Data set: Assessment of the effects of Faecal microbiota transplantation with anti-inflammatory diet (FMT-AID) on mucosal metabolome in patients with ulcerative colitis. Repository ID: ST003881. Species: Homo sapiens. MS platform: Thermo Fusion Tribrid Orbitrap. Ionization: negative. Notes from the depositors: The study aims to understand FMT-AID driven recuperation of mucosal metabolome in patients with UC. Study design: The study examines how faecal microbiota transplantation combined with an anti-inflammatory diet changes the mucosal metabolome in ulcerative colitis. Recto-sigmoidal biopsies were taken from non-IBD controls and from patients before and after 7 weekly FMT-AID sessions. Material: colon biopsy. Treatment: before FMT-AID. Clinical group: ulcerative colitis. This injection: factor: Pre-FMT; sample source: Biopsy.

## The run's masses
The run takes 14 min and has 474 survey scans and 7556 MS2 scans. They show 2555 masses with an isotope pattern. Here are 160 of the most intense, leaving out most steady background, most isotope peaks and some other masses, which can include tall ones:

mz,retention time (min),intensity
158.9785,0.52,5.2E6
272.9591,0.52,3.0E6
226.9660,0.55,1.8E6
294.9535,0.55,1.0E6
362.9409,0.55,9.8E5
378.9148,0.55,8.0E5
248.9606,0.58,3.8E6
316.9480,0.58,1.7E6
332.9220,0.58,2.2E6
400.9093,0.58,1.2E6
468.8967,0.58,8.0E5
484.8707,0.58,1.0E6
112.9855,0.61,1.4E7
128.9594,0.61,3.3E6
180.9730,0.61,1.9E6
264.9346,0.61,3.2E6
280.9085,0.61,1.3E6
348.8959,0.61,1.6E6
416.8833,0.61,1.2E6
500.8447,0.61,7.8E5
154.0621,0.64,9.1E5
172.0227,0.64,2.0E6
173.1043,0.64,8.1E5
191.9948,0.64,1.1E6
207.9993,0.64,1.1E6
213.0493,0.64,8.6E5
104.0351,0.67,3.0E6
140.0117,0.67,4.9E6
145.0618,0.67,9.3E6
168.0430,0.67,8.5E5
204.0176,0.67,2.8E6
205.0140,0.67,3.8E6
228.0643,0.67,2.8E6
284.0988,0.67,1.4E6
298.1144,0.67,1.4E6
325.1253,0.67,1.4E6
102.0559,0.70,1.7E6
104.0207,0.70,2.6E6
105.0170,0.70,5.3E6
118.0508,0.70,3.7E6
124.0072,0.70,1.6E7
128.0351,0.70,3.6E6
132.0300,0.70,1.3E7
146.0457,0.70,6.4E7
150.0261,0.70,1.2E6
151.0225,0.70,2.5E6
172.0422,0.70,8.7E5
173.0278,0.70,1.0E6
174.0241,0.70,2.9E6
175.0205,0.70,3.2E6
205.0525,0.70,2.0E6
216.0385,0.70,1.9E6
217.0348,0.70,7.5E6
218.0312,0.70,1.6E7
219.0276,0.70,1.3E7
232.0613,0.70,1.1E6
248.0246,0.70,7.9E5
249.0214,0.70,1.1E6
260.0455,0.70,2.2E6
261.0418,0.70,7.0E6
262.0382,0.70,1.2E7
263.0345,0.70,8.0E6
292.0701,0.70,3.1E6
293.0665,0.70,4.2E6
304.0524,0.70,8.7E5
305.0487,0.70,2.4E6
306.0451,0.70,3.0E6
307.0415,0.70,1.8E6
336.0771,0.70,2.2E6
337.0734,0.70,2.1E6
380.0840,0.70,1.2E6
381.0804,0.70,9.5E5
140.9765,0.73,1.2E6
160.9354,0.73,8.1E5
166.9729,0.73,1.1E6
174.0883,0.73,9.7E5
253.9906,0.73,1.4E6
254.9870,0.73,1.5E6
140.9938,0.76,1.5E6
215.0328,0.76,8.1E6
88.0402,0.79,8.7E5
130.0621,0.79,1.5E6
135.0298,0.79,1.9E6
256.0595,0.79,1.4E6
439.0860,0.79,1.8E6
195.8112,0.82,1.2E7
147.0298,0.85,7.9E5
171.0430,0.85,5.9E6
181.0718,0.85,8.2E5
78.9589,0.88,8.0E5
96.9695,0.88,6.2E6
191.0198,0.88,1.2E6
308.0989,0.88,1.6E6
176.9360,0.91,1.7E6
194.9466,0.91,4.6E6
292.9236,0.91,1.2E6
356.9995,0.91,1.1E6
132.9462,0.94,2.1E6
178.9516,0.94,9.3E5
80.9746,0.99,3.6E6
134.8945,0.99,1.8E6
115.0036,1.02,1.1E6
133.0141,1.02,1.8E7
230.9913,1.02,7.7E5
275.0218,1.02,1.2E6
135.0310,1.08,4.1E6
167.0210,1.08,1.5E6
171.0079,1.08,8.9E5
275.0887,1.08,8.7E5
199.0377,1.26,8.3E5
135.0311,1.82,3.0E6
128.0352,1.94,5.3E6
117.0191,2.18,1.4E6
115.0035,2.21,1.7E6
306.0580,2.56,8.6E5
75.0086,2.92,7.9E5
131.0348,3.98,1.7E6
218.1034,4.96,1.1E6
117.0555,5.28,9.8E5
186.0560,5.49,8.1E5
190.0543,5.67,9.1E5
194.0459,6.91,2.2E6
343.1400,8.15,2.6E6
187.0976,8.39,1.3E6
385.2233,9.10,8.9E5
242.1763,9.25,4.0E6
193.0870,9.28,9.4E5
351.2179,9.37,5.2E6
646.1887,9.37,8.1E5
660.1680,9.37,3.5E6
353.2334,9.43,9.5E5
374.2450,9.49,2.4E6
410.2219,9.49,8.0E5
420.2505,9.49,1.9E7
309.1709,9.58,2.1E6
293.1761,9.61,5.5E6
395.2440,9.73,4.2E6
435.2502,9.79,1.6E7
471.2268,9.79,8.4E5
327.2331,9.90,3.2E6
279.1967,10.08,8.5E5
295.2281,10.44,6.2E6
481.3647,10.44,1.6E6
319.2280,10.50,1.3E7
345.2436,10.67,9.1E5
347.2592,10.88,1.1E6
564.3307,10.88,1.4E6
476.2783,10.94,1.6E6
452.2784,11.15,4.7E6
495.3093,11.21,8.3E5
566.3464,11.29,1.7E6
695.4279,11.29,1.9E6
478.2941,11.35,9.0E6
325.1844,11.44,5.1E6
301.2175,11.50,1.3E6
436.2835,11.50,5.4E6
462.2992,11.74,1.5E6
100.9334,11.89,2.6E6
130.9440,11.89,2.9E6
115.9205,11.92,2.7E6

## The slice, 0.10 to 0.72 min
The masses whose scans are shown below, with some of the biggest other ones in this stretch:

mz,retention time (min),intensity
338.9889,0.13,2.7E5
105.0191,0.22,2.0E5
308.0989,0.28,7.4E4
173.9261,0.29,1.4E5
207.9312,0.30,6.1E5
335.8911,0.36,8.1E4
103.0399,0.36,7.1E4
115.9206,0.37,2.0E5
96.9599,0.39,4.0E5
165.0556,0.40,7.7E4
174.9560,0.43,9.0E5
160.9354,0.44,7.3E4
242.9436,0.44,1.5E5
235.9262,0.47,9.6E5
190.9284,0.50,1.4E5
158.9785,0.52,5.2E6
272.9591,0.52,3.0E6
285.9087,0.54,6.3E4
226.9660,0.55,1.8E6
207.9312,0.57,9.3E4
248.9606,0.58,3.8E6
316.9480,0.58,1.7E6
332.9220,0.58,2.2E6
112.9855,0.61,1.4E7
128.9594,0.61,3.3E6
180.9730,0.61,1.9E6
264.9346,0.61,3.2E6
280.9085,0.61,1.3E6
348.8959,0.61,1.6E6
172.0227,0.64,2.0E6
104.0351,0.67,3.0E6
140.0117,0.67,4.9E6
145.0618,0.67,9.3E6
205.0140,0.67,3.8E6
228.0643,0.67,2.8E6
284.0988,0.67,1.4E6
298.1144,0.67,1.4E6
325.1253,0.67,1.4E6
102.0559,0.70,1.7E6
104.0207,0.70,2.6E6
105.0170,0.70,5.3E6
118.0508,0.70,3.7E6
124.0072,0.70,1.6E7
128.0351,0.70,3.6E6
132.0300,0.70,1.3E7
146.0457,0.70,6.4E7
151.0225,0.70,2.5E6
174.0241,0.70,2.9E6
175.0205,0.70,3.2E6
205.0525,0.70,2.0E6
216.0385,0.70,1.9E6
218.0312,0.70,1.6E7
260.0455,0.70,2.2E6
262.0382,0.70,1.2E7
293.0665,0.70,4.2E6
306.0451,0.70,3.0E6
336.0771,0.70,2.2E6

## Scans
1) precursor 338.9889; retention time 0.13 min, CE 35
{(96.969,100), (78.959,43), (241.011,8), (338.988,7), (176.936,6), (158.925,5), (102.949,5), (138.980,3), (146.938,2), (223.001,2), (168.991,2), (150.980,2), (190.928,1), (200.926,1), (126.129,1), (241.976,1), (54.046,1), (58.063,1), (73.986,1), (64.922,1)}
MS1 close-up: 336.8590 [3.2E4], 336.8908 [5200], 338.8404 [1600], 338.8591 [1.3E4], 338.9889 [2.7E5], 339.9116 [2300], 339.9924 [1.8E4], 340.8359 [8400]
Likely formula C6H14O12P2 ([M-H]-, ion C6H13O12P2-). (p = 0.99). Likely class: Organooxygen compounds.
Assigned peaks: m/z 78.959 O3P-; m/z 96.969 H2O4P-; m/z 241.011 C6H10O8P- (H3PO4 lost); m/z 338.988 C6H13O12P2- precursor

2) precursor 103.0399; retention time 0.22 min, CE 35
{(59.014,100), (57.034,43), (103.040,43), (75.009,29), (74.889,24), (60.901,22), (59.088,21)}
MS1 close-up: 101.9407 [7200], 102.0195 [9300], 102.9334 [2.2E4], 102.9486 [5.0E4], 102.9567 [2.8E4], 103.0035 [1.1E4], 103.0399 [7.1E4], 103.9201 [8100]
Ion formula C4H7O3-; adduct and structure open. (p = 0.99).
Assigned peaks: m/z 57.034 C3H5O- (CH2O2 lost); m/z 59.014 C2H3O2- (C2H4O lost); m/z 75.009 C2H3O3- (C2H4 lost); m/z 103.040 C4H7O3- precursor

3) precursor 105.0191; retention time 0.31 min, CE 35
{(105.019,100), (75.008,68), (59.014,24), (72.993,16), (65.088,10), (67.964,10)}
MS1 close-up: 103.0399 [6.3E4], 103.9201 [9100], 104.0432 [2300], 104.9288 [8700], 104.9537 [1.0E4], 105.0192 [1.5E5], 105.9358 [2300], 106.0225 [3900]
Ion formula C3H5O4-; adduct and structure open. (p = 0.99).
Assigned peaks: m/z 59.014 C2H3O2- (CH2O2 lost); m/z 72.993 C2HO3- (CH4O lost); m/z 75.008 C2H3O3- (CH2O lost); m/z 105.019 C3H5O4- precursor

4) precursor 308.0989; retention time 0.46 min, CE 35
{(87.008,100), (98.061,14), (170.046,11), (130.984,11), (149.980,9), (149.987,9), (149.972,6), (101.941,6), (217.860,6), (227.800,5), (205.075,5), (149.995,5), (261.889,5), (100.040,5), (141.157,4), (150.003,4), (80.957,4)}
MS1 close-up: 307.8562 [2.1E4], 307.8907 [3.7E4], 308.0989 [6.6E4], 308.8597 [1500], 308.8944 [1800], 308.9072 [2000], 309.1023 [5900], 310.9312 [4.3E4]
[M-H]- of C11H19NO9; probably N-acetylneuraminate, CC(=O)NC1C(O)CC(O)(C(=O)O)OC1C(O)C(O)CO or a near isomer. (p = 0.78). Likely class: Organooxygen compounds.
Possible structures for C11H19NO9 [M-H]- (probability): N-acetylneuraminate, CC(=O)NC1C(O)CC(O)(C(=O)O)OC1C(O)C(O)CO (0.39); Aceneuramic acid, CC(=O)NC(C(O)CC(=O)C(=O)O)C(O)C(O)C(O)CO (0.06); other (0.55)
Assigned peaks: m/z 87.008 C3H3O3-; m/z 98.061 C5H8NO-; m/z 100.040 C4H6NO2-; m/z 170.046 C7H8NO4-

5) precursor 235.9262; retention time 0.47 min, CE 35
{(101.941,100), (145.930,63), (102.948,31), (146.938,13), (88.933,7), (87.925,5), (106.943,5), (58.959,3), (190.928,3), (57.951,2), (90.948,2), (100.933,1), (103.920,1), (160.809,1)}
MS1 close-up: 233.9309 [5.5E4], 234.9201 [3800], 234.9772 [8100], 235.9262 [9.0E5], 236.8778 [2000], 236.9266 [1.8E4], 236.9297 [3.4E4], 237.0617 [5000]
Likely inorganic or metal-containing ion. (p = 0.80)

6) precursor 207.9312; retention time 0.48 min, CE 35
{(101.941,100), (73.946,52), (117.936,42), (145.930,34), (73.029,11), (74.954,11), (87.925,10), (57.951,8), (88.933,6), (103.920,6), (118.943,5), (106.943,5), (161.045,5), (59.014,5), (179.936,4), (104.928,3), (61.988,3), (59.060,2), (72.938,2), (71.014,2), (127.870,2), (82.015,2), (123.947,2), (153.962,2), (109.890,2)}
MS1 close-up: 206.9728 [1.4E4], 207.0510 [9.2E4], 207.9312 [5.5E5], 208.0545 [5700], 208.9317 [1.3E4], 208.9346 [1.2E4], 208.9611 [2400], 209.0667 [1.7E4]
Likely inorganic or metal-containing ion. (p = 0.80)

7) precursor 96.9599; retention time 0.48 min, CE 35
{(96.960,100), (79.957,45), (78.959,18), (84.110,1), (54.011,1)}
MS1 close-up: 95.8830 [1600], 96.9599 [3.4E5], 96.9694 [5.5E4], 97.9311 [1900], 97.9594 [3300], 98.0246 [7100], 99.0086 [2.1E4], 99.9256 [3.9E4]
Likely inorganic or metal-containing ion. (p = 0.65)

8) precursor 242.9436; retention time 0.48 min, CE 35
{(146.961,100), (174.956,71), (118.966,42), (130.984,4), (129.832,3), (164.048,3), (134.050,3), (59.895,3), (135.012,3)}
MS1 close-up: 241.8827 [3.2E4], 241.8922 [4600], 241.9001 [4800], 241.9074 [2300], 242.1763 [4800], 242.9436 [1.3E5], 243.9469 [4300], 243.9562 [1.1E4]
Likely inorganic or metal-containing ion. This scan alone may not settle the call. (p = 0.78)

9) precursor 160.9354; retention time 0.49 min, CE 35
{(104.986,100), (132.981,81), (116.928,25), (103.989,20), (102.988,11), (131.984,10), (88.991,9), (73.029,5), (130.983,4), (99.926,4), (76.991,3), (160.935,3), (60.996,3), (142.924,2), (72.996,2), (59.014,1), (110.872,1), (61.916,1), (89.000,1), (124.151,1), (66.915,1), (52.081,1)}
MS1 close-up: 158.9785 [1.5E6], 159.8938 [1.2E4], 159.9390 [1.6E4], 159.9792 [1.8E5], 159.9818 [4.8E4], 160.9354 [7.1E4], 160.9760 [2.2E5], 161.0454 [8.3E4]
Likely inorganic or metal-containing ion. (p = 0.80) The spectrum may be mixed.

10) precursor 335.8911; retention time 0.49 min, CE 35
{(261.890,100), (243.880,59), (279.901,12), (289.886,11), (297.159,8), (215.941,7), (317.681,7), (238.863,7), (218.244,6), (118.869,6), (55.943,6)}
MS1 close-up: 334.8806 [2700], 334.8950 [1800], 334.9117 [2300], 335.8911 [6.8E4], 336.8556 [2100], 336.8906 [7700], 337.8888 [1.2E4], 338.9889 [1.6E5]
Likely inorganic or metal-containing ion. (p = 0.80)

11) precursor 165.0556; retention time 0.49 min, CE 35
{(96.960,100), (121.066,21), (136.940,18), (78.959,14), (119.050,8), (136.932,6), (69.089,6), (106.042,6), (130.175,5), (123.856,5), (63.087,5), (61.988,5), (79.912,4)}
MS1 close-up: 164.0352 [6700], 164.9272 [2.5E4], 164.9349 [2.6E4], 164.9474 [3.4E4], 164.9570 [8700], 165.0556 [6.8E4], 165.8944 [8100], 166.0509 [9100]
Ion formula C9H9O3-; adduct and structure open. Some main peaks are unassigned, so the spectrum may be mixed. The spectrum may be mixed.

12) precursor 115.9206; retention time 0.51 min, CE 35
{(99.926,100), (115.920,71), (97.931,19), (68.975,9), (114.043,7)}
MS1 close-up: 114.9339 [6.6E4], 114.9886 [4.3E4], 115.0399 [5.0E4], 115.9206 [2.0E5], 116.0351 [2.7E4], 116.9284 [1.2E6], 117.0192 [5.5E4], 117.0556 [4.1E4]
Likely inorganic or metal-containing ion. (p = 0.65)

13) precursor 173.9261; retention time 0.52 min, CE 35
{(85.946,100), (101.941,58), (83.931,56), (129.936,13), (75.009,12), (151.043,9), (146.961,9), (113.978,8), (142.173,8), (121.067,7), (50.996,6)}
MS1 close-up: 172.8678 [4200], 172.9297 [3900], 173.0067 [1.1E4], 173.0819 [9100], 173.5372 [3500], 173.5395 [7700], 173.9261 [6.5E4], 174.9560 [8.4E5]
Likely inorganic or metal-containing ion. (p = 0.80)

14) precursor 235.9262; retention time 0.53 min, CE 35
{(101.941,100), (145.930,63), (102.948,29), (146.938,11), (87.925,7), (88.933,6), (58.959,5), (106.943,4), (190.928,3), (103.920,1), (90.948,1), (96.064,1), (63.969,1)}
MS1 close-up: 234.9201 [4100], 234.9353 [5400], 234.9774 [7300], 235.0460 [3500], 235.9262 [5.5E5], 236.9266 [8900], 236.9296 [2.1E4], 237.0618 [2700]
Likely inorganic or metal-containing ion. (p = 0.80)

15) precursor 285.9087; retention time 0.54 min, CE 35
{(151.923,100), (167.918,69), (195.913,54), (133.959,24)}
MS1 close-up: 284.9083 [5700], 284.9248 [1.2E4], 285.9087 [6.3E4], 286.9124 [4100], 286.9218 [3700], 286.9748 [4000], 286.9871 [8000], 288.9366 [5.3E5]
Likely inorganic or metal-containing ion. (p = 0.80)

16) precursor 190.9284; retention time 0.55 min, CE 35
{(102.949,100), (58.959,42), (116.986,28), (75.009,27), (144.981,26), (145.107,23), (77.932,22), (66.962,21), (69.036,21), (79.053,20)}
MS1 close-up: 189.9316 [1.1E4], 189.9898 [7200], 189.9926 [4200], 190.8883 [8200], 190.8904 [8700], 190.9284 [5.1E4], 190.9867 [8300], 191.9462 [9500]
Likely inorganic or metal-containing ion. (p = 0.65)

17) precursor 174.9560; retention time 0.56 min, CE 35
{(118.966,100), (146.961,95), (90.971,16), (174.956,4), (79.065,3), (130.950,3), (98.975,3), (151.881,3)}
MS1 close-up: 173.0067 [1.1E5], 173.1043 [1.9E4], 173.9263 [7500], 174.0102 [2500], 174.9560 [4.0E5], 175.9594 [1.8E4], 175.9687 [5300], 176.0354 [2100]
Probably not a sample metabolite as such: calcium adduct ion, CaC3H3O6-. (p = 0.89)

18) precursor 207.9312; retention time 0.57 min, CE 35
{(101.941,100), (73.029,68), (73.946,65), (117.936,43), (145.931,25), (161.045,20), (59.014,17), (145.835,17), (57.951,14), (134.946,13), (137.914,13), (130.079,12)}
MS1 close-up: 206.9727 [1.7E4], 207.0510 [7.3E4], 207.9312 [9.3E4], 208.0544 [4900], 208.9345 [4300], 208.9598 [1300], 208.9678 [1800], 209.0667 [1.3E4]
Likely inorganic or metal-containing ion. (p = 0.80)

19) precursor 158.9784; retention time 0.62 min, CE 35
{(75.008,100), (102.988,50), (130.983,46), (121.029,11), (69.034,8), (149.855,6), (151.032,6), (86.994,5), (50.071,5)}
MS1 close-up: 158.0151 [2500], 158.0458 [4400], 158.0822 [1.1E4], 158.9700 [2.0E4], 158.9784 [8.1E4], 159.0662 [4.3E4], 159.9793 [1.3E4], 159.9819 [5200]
Mass differences fit CO to 130.983.

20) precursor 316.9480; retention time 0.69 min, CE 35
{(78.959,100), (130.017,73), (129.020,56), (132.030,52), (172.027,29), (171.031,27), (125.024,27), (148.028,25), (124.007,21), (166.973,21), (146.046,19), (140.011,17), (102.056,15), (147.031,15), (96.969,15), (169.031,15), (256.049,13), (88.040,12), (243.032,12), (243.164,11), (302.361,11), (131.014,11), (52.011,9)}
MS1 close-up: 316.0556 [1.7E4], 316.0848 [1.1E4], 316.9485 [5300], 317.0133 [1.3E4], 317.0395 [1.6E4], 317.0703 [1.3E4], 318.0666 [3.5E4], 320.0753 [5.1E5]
Probably not a sample metabolite as such: salt cluster ion, C5HO6F6Na2-. This scan alone may not settle the call. (p = 0.93) The spectrum may be mixed.

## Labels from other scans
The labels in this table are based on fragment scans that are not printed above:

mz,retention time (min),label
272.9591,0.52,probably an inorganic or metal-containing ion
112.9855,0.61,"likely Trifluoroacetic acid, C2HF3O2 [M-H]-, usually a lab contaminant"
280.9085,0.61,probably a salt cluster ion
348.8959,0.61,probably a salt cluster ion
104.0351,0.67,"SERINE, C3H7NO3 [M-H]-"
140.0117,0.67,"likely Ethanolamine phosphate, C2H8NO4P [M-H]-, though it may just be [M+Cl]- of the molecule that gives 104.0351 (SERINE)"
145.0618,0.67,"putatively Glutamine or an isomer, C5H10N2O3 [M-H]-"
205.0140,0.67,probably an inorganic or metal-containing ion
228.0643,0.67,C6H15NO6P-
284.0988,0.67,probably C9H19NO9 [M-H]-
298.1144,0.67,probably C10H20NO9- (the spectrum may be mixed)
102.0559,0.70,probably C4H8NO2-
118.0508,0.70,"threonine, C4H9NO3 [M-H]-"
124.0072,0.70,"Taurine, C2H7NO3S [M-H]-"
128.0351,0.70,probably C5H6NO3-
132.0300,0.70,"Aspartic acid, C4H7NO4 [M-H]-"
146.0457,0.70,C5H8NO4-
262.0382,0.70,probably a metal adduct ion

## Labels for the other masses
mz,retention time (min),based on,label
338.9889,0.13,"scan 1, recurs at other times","probably C6H14O12P2 [M-H]- (perhaps background, or a peak's tail)"
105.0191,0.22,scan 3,C3H5O4-
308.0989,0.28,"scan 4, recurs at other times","likely N-acetylneuraminate or an isomer, C11H19NO9 [M-H]- (perhaps background, or a peak's tail)"
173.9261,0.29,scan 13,probably an inorganic or metal-containing ion
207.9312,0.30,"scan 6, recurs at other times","probably an inorganic or metal-containing ion (perhaps background, or a peak's tail)"
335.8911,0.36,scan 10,probably an inorganic or metal-containing ion
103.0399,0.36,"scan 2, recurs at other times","C4H7O3- (perhaps background, or a peak's tail)"
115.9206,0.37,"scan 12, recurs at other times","probably an inorganic or metal-containing ion (perhaps background, or a peak's tail)"
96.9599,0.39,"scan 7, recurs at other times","probably an inorganic or metal-containing ion (perhaps background, or a peak's tail)"
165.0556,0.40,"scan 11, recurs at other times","probably C9H9O3- (the spectrum may be mixed) (perhaps background, or a peak's tail)"
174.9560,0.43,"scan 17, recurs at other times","probably a calcium adduct ion (perhaps background, or a peak's tail)"
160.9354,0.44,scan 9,probably an inorganic or metal-containing ion
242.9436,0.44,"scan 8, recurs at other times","probably an inorganic or metal-containing ion (perhaps background, or a peak's tail)"
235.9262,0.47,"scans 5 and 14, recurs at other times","probably an inorganic or metal-containing ion (perhaps background, or a peak's tail)"
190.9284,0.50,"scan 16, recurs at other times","probably an inorganic or metal-containing ion (perhaps background, or a peak's tail)"
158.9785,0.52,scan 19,not assigned
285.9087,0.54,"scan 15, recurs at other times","probably an inorganic or metal-containing ion (perhaps background, or a peak's tail)"
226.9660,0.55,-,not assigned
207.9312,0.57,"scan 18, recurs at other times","probably an inorganic or metal-containing ion (perhaps background, or a peak's tail)"
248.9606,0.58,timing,"probably [2M+Na-2H]- of the molecule that gives 112.9855 (likely Trifluoroacetic acid), usually a lab contaminant"
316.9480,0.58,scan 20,probably a salt cluster ion
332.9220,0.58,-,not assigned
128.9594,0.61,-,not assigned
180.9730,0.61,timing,"probably [M-H+HCOONa]- of the molecule that gives 112.9855 (likely Trifluoroacetic acid), usually a lab contaminant"
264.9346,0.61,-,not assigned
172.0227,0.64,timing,probably [M-H+HCOONa]- of the molecule that gives 104.0351 (SERINE)
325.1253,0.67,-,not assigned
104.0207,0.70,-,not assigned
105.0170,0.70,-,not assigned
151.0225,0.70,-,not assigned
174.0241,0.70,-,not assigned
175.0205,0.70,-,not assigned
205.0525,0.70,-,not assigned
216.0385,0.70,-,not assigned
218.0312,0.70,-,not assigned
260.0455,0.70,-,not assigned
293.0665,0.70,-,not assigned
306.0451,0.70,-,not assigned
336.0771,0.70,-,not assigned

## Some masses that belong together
- At 0.61 min, 3 masses probably come from one molecule, likely Trifluoroacetic acid (C2HF3O2), usually a lab contaminant: 112.9855 [M-H]-, 180.9730 [M-H+HCOONa]- and 248.9606 [2M+Na-2H]-.
- At 0.67 min, 2 masses probably come from one molecule, SERINE (C3H7NO3): 104.0351 [M-H]- and 172.0227 [M-H+HCOONa]-.